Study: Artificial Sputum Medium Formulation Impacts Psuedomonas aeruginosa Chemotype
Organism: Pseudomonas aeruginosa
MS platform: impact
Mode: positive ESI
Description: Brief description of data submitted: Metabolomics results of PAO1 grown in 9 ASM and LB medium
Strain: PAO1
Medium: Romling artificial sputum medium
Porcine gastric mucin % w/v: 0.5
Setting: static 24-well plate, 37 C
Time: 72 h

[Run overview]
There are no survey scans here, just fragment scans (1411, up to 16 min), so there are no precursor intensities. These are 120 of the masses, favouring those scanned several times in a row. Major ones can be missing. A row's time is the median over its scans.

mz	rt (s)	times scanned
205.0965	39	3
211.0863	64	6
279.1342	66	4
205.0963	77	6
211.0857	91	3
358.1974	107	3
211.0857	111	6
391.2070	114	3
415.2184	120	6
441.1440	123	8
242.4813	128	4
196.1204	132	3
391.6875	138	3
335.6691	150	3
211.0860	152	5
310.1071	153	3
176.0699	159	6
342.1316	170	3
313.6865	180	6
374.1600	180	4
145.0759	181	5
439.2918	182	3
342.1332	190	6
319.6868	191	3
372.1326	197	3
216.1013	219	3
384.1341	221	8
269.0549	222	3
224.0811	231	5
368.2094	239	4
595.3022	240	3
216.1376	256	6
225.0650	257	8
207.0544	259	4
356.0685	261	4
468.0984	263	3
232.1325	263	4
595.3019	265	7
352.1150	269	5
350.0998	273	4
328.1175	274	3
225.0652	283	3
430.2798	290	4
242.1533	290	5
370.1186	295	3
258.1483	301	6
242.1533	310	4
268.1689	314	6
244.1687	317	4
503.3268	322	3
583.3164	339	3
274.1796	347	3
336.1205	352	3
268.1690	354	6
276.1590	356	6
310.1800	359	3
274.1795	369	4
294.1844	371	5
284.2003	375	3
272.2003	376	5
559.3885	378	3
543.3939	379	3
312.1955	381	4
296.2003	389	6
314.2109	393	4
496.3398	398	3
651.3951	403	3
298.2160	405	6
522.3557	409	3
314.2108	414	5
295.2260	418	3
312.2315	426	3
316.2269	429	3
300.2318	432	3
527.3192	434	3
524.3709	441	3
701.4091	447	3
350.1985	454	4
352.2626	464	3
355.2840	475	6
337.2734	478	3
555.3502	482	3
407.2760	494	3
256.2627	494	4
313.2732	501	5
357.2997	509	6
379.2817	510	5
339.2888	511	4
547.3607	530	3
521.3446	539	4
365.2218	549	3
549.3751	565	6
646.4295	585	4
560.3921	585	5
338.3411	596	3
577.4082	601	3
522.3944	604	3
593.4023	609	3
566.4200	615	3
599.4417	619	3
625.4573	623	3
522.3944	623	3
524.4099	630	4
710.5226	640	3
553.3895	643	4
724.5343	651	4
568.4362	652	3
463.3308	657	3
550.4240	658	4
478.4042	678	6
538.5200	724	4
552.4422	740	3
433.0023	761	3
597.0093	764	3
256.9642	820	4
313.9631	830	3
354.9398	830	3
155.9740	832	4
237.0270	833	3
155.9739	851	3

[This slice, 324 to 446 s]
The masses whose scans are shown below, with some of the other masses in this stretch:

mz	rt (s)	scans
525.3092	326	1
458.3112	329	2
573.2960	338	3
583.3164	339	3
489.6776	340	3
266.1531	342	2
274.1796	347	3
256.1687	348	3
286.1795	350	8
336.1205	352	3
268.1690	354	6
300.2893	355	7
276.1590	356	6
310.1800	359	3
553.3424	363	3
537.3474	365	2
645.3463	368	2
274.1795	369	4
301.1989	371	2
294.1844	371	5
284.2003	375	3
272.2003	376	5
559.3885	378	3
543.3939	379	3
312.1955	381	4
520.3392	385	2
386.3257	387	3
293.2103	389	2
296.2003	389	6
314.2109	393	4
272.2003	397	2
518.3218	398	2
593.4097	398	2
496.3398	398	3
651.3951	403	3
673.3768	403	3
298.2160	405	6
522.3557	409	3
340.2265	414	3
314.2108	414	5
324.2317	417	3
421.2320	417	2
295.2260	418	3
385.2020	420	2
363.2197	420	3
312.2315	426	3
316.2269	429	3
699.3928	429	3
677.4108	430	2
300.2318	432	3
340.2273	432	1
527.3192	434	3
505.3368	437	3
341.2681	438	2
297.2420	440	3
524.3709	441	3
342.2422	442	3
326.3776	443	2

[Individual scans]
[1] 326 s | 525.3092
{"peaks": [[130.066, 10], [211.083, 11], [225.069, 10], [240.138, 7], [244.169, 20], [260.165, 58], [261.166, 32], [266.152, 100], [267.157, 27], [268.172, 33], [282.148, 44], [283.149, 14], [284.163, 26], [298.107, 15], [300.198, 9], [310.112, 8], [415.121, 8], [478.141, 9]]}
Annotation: By mass alone: 130.066 C9H8N+. No confident formula. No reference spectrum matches.

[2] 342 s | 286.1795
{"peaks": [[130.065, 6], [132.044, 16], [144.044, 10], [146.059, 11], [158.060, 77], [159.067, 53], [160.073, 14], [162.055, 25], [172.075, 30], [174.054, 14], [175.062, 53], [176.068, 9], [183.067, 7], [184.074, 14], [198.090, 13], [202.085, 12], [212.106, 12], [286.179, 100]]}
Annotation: Ion formula C18H24NO2+; adduct and structure open. (p = 1.00). Likely class: Quinolines and derivatives.
Annotated peaks: 130.065: C9H8N+ | 132.044: C8H6NO+ | 144.044: C9H6NO+ | 146.059: C9H8NO+ | 158.060: C10H8NO+ | 162.055: C9H8NO2+ | 172.075: C11H10NO+ | 174.054: C10H8NO2+ | 198.090: C13H12NO+ | 202.085: C12H12NO2+ | 212.106: C14H14NO+ | 286.179: C18H24NO2+ precursor

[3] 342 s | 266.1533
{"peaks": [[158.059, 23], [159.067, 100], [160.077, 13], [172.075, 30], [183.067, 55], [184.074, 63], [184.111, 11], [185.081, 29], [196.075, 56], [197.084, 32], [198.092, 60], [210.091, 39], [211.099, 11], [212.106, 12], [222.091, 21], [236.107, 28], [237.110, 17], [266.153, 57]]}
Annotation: Best formula C18H19NO as [M+H]+; not identified further.
Annotated peaks: 158.059: C10H8NO+ | 160.077: C10H10NO+ | 172.075: C11H10NO+ | 184.111: C13H14N+ | 196.075: C13H10NO+ | 198.092: C13H12NO+ | 210.091: C14H12NO+ | 212.106: C14H14NO+ | 222.091: C15H12NO+ | 236.107: C16H14NO+ | 266.153: C18H20NO+ precursor

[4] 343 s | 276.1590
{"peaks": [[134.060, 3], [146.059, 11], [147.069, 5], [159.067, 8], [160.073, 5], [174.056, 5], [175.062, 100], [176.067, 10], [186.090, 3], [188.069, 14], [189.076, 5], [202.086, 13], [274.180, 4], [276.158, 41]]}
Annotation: Likely formula C16H21NO3 ([M+H]+, ion C16H22NO3+). (p = 0.84). Likely class: Quinolines and derivatives.
Candidates, with the chance of each: 2-heptyl-1,3-dihydroxyquinolin-4-one, CCCCCCCc1c(O)c(=O)c2ccccc2n1O as [M+H]+: 9% | 3-hydroxy-2-(7-hydroxyheptyl)-1H-quinolin-4-one, OCCCCCCCc1nc2ccccc2c(O)c1O as [M+H]+ (in silico): 6% | 1-hydroxy-2-(7-hydroxyheptyl)quinolin-1-ium-4-ol, OCCCCCCCc1cc(O)c2ccccc2[n+]1O as [M+H]+: 3% | CCCCCCCc1cc(=O)c2cccc(O)c2n1O as [M+H]+ (in silico): 3% | other: 79%
Annotated peaks: 146.059: C9H8NO+ | 174.056: C10H8NO2+ | 188.069: C11H10NO2+ | 202.086: C12H12NO2+ | 276.158: C16H22NO3+ precursor

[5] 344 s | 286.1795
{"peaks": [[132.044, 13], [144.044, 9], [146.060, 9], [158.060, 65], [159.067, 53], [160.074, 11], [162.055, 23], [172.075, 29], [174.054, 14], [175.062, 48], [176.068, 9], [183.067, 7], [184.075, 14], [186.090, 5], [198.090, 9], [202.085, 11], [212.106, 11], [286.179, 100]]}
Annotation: Ion formula C18H24NO2+; adduct and structure open. (p = 1.00). Likely class: Quinolines and derivatives.
Annotated peaks: 132.044: C8H6NO+ | 144.044: C9H6NO+ | 146.060: C9H8NO+ | 158.060: C10H8NO+ | 162.055: C9H8NO2+ | 172.075: C11H10NO+ | 174.054: C10H8NO2+ | 184.075: C12H10NO+ | 186.090: C12H12NO+ | 198.090: C13H12NO+ | 202.085: C12H12NO2+ | 212.106: C14H14NO+ | 286.179: C18H24NO2+ precursor

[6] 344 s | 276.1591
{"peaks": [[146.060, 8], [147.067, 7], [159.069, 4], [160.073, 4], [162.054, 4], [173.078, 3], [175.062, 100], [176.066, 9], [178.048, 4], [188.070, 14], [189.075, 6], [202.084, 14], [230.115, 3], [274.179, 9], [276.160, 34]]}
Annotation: Likely formula C16H21NO3 ([M+H]+, ion C16H22NO3+). (p = 0.97). Likely class: Quinolines and derivatives.
Candidates for C16H21NO3 [M+H]+, with the chance of each: CCCCCCCc1c(O)c(O)c2ccccc2[n+]1[O-] (in silico): 10% | 3-hydroxy-2-(7-hydroxyheptyl)-1H-quinolin-4-one, OCCCCCCCc1nc2ccccc2c(O)c1O (in silico): 3% | other: 87%
Annotated peaks: 146.060: C9H8NO+ | 162.054: C9H8NO2+ | 178.048: C9H8NO3+ | 188.070: C11H10NO2+ | 276.160: C16H22NO3+ precursor

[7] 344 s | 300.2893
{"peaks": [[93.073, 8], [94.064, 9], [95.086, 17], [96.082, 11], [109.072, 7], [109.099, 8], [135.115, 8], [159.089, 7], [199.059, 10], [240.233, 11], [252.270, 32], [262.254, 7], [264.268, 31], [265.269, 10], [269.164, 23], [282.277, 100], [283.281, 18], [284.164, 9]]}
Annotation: Ion formula C18H38NO2+; adduct and structure open. (p = 1.00).
Annotated peaks: 94.064: C6H8N+ | 95.086: C7H11+ | 240.233: C15H30NO+ | 252.270: C17H34N+ | 264.268: C18H34N+ | 282.277: C18H36NO+

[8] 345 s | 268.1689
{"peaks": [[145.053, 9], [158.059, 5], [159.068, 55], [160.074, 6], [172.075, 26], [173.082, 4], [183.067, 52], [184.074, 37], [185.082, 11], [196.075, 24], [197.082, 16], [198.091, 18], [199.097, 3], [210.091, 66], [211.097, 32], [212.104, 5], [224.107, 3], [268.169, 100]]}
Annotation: Formula only (level 4): C18H21NO, [M+H]+.
Annotated peaks: 158.059: C10H8NO+ | 160.074: C10H10NO+ | 172.075: C11H10NO+ | 196.075: C13H10NO+ | 198.091: C13H12NO+ | 210.091: C14H12NO+ | 224.107: C15H14NO+ | 268.169: C18H22NO+ precursor

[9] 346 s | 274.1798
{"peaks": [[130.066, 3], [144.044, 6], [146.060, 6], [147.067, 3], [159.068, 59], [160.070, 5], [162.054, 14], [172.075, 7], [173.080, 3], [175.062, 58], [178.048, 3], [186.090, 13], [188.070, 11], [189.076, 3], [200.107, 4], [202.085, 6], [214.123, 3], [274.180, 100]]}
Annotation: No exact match. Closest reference: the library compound, CCCCCC=CCc1c(C)c(O)c2ccccc2[n+]1[O-] ([M+H]+ 286.1802), shifted by -12.0000 (-C). So [M+H]+ of C17H23NO2. Treat the relationship as a lead only.
Annotated peaks: 130.066: C9H8N+ | 144.044: C9H6NO+ | 146.060: C9H8NO+ | 162.054: C9H8NO2+ | 172.075: C11H10NO+ | 186.090: C12H12NO+ | 188.070: C11H10NO2+ | 200.107: C13H14NO+ | 202.085: C12H12NO2+ | 214.123: C14H16NO+ | 274.180: C17H24NO2+ precursor

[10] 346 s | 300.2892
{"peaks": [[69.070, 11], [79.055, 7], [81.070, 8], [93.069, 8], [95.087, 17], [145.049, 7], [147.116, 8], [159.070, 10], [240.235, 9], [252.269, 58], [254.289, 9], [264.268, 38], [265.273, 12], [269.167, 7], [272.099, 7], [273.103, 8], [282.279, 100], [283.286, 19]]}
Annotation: Ion formula C18H38NO2+; adduct and structure open. (p = 1.00).
Annotated peaks: 69.070: C5H9+ | 79.055: C6H7+ | 81.070: C6H9+ | 93.069: C7H9+ | 147.116: C11H15+ | 252.269: C17H34N+ | 264.268: C18H34N+ | 282.279: C18H36NO+

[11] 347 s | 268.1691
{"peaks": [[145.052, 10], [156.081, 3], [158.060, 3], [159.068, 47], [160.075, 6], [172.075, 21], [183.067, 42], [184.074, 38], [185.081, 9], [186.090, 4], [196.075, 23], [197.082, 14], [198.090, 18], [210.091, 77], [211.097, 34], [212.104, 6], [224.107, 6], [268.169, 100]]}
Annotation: Formula only (level 4): C18H21NO, [M+H]+.
Annotated peaks: 156.081: C11H10N+ | 160.075: C10H10NO+ | 172.075: C11H10NO+ | 186.090: C12H12NO+ | 196.075: C13H10NO+ | 198.090: C13H12NO+ | 210.091: C14H12NO+ | 224.107: C15H14NO+ | 268.169: C18H22NO+ precursor

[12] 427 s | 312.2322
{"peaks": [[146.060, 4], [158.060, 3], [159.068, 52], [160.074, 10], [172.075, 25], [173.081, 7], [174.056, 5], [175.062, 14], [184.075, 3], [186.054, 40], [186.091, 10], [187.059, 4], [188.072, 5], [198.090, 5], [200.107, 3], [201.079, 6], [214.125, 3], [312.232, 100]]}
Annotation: Likely formula C21H29NO ([M+H]+, ion C21H30NO+). (p = 0.76). Likely class: Quinolines and derivatives.
Candidates for C21H29NO [M+H]+, with the chance of each: CCCCCCCCC=CCCc1cc(=O)c2ccccc2[nH]1 (in silico): 8% | 2-(3'-(2'-hexylcyclopropyl)propyl)-4-hydroxyquinoline, CCCCCCC1CC1CCCc1cc(=O)c2ccccc2[nH]1: 8% | other: 84%
Annotated peaks: 146.060: C9H8NO+ | 158.060: C10H8NO+ | 172.075: C11H10NO+ | 184.075: C12H10NO+ | 186.091: C12H12NO+ | 198.090: C13H12NO+ | 200.107: C13H14NO+ | 312.232: C21H30NO+ precursor

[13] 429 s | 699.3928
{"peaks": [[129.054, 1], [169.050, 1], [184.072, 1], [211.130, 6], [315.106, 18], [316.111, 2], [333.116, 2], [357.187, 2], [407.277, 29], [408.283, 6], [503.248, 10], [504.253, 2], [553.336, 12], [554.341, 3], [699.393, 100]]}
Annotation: Likely formula C34H60O13 ([M+Na]+, ion C34H60NaO13+). (p = 0.99). Likely class: Fatty Acyls.
Candidates for C34H60O13 [M+Na]+, with the chance of each: CCCCCCCC=CC(CC(=O)O)OC(=O)CC(CCCCCCC)OC1OC(C)C(O)C(O)C1OC1OC(C)C(O)C(O)C1O (in silico): 12% | other: 88%
Annotated peaks: 169.050: C8H9O4+ | 211.130: C10H20NaO3+ | 699.393: C34H60NaO13+ precursor

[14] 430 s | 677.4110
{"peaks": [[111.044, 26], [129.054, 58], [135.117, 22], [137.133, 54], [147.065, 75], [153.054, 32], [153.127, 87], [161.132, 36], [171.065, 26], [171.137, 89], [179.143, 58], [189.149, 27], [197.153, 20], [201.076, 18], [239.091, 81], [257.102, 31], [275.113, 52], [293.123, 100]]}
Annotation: Appears at about the same time as scan 13, and the two masses fit one molecule, C34H60O13, as [M+Na]+ there and [M+H]+ here. So this ion is probably C34H61O13+.
Candidates for C34H60O13 [M+H]+, with the chance of each: CCCCCCCC=CC(CC(=O)O)OC(=O)CC(CCCCCCC)OC1OC(C)C(O)C(O)C1OC1OC(C)C(O)C(O)C1O (in silico): 10% | CCCCCC=CCCC(CC(=O)OC(CCCCCCC)CC(=O)O)OC1OC(C)C(O)C(O)C1OC1OC(C)C(O)C(O)C1O: 3% | other: 87%
Annotated peaks: 111.044: C6H7O2+ | 129.054: C6H9O3+ | 135.117: C10H15+ | 137.133: C10H17+ | 147.065: C6H11O4+ | 153.054: C8H9O3+ | 153.127: C10H17O+ | 161.132: C12H17+ | 171.065: C8H11O4+ | 171.137: C10H19O2+ | 179.143: C12H19O+ | 189.149: C10H21O3+ | 197.153: C12H21O2+ | 201.076: C9H13O5+ | 239.091: C12H15O5+ | 257.102: C12H17O6+ | 275.113: C12H19O7+ | 293.123: C12H21O8+

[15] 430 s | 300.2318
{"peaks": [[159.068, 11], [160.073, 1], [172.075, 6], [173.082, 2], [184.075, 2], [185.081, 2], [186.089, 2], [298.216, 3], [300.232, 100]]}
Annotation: Tentatively 2-Undecyl-4(1H)-quinolinone, CCCCCCCCCCCc1cc(=O)c2ccccc2[nH]1 or a related isomer (C20H29NO, [M+H]+). (p = 0.68). Likely class: Quinolines and derivatives.
Annotated peaks: 172.075: C11H10NO+ | 300.232: C20H30NO+ precursor

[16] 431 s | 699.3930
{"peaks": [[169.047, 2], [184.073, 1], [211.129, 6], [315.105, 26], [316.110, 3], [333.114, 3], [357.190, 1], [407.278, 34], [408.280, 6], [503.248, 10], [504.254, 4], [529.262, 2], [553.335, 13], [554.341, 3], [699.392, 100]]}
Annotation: Likely formula C34H60O13 ([M+Na]+, ion C34H60NaO13+). (p = 0.98). Likely class: Fatty Acyls.
Candidates for C34H60O13 [M+Na]+, with the chance of each: CCCCCCCC=CC(CC(=O)O)OC(=O)CC(CCCCCCC)OC1OC(C)C(O)C(O)C1OC1OC(C)C(O)C(O)C1O (in silico): 12% | other: 88%
Annotated peaks: 169.047: C6H10NaO4+ | 211.129: C10H20NaO3+ | 553.335: C28H50NaO9+ | 699.392: C34H60NaO13+ precursor

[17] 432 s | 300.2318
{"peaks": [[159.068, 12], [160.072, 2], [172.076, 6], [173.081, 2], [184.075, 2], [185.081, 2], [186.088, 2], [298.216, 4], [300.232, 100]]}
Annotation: Tentatively 2-Undecyl-4(1H)-quinolinone, CCCCCCCCCCCc1cc(=O)c2ccccc2[nH]1 or a related isomer (C20H29NO, [M+H]+). (p = 0.68). Likely class: Quinolines and derivatives.
Annotated peaks: 172.076: C11H10NO+ | 300.232: C20H30NO+ precursor

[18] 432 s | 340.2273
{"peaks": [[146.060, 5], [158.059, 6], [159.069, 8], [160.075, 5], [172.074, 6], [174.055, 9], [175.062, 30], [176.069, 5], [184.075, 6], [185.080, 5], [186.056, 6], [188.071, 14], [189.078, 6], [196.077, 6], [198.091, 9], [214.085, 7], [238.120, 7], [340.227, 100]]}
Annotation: Ion formula probably C22H30NO2+. (p = 0.53).
Candidates for C22H29NO2 [M+H]+, with the chance of each: CCCCCC=CCC=CCCCc1cc(O)c2ccccc2[n+]1[O-] (in silico): 15% | other: 85%
Annotated peaks: 146.060: C9H8NO+ | 158.059: C10H8NO+ | 160.075: C10H10NO+ | 172.074: C11H10NO+ | 174.055: C10H8NO2+ | 184.075: C12H10NO+ | 186.056: C11H8NO2+ | 188.071: C11H10NO2+ | 198.091: C13H12NO+ | 214.085: C13H12NO2+ | 340.227: C22H30NO2+ precursor

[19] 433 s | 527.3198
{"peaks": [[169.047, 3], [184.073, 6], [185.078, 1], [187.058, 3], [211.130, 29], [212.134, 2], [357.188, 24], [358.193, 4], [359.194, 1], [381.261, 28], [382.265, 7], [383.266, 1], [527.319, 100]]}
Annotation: Likely Rha-C10-C10, CCCCCCCC(CC(=O)O)OC(=O)CC(CCCCCCC)OC1OC(C)C(O)C(O)C1O or a close isomer (C26H48O9, [M+Na]+). (p = 0.81). Likely class: Fatty Acyls.
Annotated peaks: 169.047: C6H10NaO4+ | 187.058: C6H12NaO5+ | 211.130: C10H20NaO3+ | 381.261: C20H38NaO5+ | 527.319: C26H48NaO9+ precursor

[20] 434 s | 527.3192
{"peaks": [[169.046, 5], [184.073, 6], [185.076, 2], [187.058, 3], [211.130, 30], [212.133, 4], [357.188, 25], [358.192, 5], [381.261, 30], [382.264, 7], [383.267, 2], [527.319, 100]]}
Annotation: Likely Rha-C10-C10, CCCCCCCC(CC(=O)O)OC(=O)CC(CCCCCCC)OC1OC(C)C(O)C(O)C1O or a close isomer (C26H48O9, [M+Na]+). (p = 0.81). Likely class: Fatty Acyls.
Annotated peaks: 169.046: C6H10NaO4+ | 187.058: C6H12NaO5+ | 211.130: C10H20NaO3+ | 381.261: C20H38NaO5+ | 527.319: C26H48NaO9+ precursor

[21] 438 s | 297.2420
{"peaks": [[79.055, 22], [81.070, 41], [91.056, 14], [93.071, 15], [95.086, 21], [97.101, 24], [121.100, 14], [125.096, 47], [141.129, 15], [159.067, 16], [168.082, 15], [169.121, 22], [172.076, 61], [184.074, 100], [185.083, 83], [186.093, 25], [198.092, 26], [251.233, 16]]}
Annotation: By mass alone: 97.101 C7H13+, 95.086 C7H11+, 81.070 C6H9+, 79.055 C6H7+. No confident formula. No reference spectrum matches.

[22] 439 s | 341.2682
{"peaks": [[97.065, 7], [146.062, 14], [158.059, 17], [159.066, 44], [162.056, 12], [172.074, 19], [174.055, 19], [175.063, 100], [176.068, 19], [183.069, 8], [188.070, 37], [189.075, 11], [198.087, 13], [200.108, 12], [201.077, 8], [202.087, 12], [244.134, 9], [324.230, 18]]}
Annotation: Ion formula probably C20H37O4+. The call may need more than this one scan.

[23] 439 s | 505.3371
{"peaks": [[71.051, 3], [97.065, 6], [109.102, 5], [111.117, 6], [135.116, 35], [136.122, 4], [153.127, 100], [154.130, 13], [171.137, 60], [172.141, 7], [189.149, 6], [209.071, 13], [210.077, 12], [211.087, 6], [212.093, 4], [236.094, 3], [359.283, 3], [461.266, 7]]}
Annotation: Elutes with scan 19, and together they fit one molecule, C26H48O9, as [M+Na]+ there and [M+H]+ here. Likely Rha-C10-C10, CCCCCCCC(CC(=O)O)OC(=O)CC(CCCCCCC)OC1OC(C)C(O)C(O)C1O or a close isomer (C26H48O9, [M+H]+). (p = 0.76). Likely class: Fatty Acyls.
Annotated peaks: 97.065: C6H9O+ | 109.102: C8H13+ | 111.117: C8H15+ | 135.116: C10H15+ | 153.127: C10H17O+ | 171.137: C10H19O2+ | 189.149: C10H21O3+

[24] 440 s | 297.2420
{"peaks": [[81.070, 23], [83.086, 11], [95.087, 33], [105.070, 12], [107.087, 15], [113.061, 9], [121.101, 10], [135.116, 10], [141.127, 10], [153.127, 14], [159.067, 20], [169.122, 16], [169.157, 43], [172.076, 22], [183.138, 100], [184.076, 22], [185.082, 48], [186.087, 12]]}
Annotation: Likely formula C18H32O3 ([M+H]+, ion C18H33O3+). (p = 0.73).
Annotated peaks: 81.070: C6H9+ | 83.086: C6H11+ | 95.087: C7H11+ | 105.070: C8H9+ | 113.061: C6H9O2+ | 121.101: C9H13+ | 135.116: C10H15+ | 141.127: C9H17O+ | 153.127: C10H17O+ | 169.122: C10H17O2+ | 169.157: C11H21O+ | 183.138: C11H19O2+

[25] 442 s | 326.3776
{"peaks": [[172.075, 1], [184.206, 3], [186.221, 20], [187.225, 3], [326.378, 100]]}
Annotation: Likely Didecyl-dimethylammonium, CCCCCCCCCC[N+](C)(C)CCCCCCCCCC or a close isomer (C22H48N, [M]+). (p = 0.81). Likely class: Organonitrogen compounds.
Annotated peaks: 184.206: C12H26N+ | 186.221: C12H28N+ | 326.378: C22H48N+ precursor

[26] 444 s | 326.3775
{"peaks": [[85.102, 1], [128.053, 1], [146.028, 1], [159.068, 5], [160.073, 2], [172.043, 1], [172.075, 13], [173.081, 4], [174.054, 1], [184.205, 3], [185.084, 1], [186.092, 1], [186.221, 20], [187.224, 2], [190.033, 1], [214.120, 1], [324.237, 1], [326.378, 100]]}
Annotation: [M]+ of C22H48N: Didecyl-dimethylammonium, CCCCCCCCCC[N+](C)(C)CCCCCCCCCC, or an isomer much like it.

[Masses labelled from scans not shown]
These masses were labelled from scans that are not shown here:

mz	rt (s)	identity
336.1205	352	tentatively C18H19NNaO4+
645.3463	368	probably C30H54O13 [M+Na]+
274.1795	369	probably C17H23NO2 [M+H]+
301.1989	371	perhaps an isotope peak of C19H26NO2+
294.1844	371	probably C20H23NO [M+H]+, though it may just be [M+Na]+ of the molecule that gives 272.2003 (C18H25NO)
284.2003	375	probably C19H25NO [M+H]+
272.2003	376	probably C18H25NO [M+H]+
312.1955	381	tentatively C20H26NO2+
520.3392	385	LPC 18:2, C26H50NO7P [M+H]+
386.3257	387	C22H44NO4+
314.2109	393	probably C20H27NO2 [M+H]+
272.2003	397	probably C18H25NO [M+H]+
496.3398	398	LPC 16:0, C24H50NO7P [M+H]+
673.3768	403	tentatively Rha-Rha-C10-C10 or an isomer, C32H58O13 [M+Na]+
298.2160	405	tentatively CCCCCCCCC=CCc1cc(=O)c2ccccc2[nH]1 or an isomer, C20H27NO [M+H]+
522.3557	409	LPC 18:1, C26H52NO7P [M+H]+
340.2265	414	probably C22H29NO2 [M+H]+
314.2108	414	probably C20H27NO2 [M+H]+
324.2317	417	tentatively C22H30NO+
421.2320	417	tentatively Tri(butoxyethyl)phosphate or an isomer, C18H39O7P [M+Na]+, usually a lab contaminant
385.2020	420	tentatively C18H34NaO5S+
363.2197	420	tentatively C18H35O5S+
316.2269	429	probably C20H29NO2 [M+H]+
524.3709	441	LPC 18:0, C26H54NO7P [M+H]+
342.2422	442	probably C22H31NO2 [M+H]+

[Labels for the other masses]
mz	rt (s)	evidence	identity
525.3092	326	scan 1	unassigned
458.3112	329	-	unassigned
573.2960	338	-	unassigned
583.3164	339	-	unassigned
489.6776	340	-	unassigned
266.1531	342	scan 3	probably C18H19NO [M+H]+
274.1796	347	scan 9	probably C17H23NO2 [M+H]+
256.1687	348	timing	probably [M+H-H2O]+ of the molecule that gives 274.1796 (C17H23NO2)
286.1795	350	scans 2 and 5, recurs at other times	C18H24NO2+ (perhaps background, or a peak's tail)
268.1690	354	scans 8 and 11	probably C18H21NO [M+H]+
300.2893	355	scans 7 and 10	C18H38NO2+
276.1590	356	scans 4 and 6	probably C16H21NO3 [M+H]+
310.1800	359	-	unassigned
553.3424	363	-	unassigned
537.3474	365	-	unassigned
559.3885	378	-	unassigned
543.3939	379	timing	probably [2M+H]+ of the molecule that gives 272.2003 (C18H25NO)
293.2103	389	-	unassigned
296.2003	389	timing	probably [M+H-H2O]+ of the molecule that gives 314.2109 (C20H27NO2)
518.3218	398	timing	probably [M+Na]+ of the molecule that gives 496.3398 (LPC 16:0)
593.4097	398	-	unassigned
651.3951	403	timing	probably [M+H]+ of the molecule that gives 673.3768 (tentatively Rha-Rha-C10-C10 or an isomer)
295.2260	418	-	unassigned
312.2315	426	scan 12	probably C21H29NO [M+H]+
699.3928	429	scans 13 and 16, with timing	probably [M+Na]+ of the molecule that gives 677.4108 (C34H60O13)
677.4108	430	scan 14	probably C34H60O13 [M+H]+
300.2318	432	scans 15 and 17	tentatively 2-Undecyl-4(1H)-quinolinone or an isomer, C20H29NO [M+H]+
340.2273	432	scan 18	tentatively C22H30NO2+
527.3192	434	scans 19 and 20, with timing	probably [M+Na]+ of the molecule that gives 505.3368 (likely Rha-C10-C10 or an isomer)
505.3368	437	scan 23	likely Rha-C10-C10 or an isomer, C26H48O9 [M+H]+
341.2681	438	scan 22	tentatively C20H37O4+
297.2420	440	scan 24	probably C18H32O3 [M+H]+
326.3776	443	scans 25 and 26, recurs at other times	likely Didecyl-dimethylammonium or an isomer, C22H48N [M]+, usually a lab contaminant (perhaps background, or a peak's tail)

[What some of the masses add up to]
- At 347 s, 2 masses probably come from one molecule, C17H23NO2: 274.1796 [M+H]+ and 256.1687 [M+H-H2O]+.
- At 376 s, 2 masses probably come from one molecule, C18H25NO: 272.2003 [M+H]+ and 543.3939 [2M+H]+.
- At 393 s, 2 masses probably come from one molecule, C20H27NO2: 314.2109 [M+H]+ and 296.2003 [M+H-H2O]+.
- At 398 s, 2 masses probably come from one molecule, LPC 16:0 (C24H50NO7P): 496.3398 [M+H]+ and 518.3218 [M+Na]+.
- At 403 s, 2 masses probably come from one molecule, tentatively Rha-Rha-C10-C10 or an isomer (C32H58O13): 673.3768 [M+Na]+ and 651.3951 [M+H]+.
- At 430 s, 2 masses probably come from one molecule, C34H60O13: 677.4108 [M+H]+ and 699.3928 [M+Na]+.
- At 437 s, 2 masses probably come from one molecule, likely Rha-C10-C10 or an isomer (C26H48O9): 505.3368 [M+H]+ and 527.3192 [M+Na]+.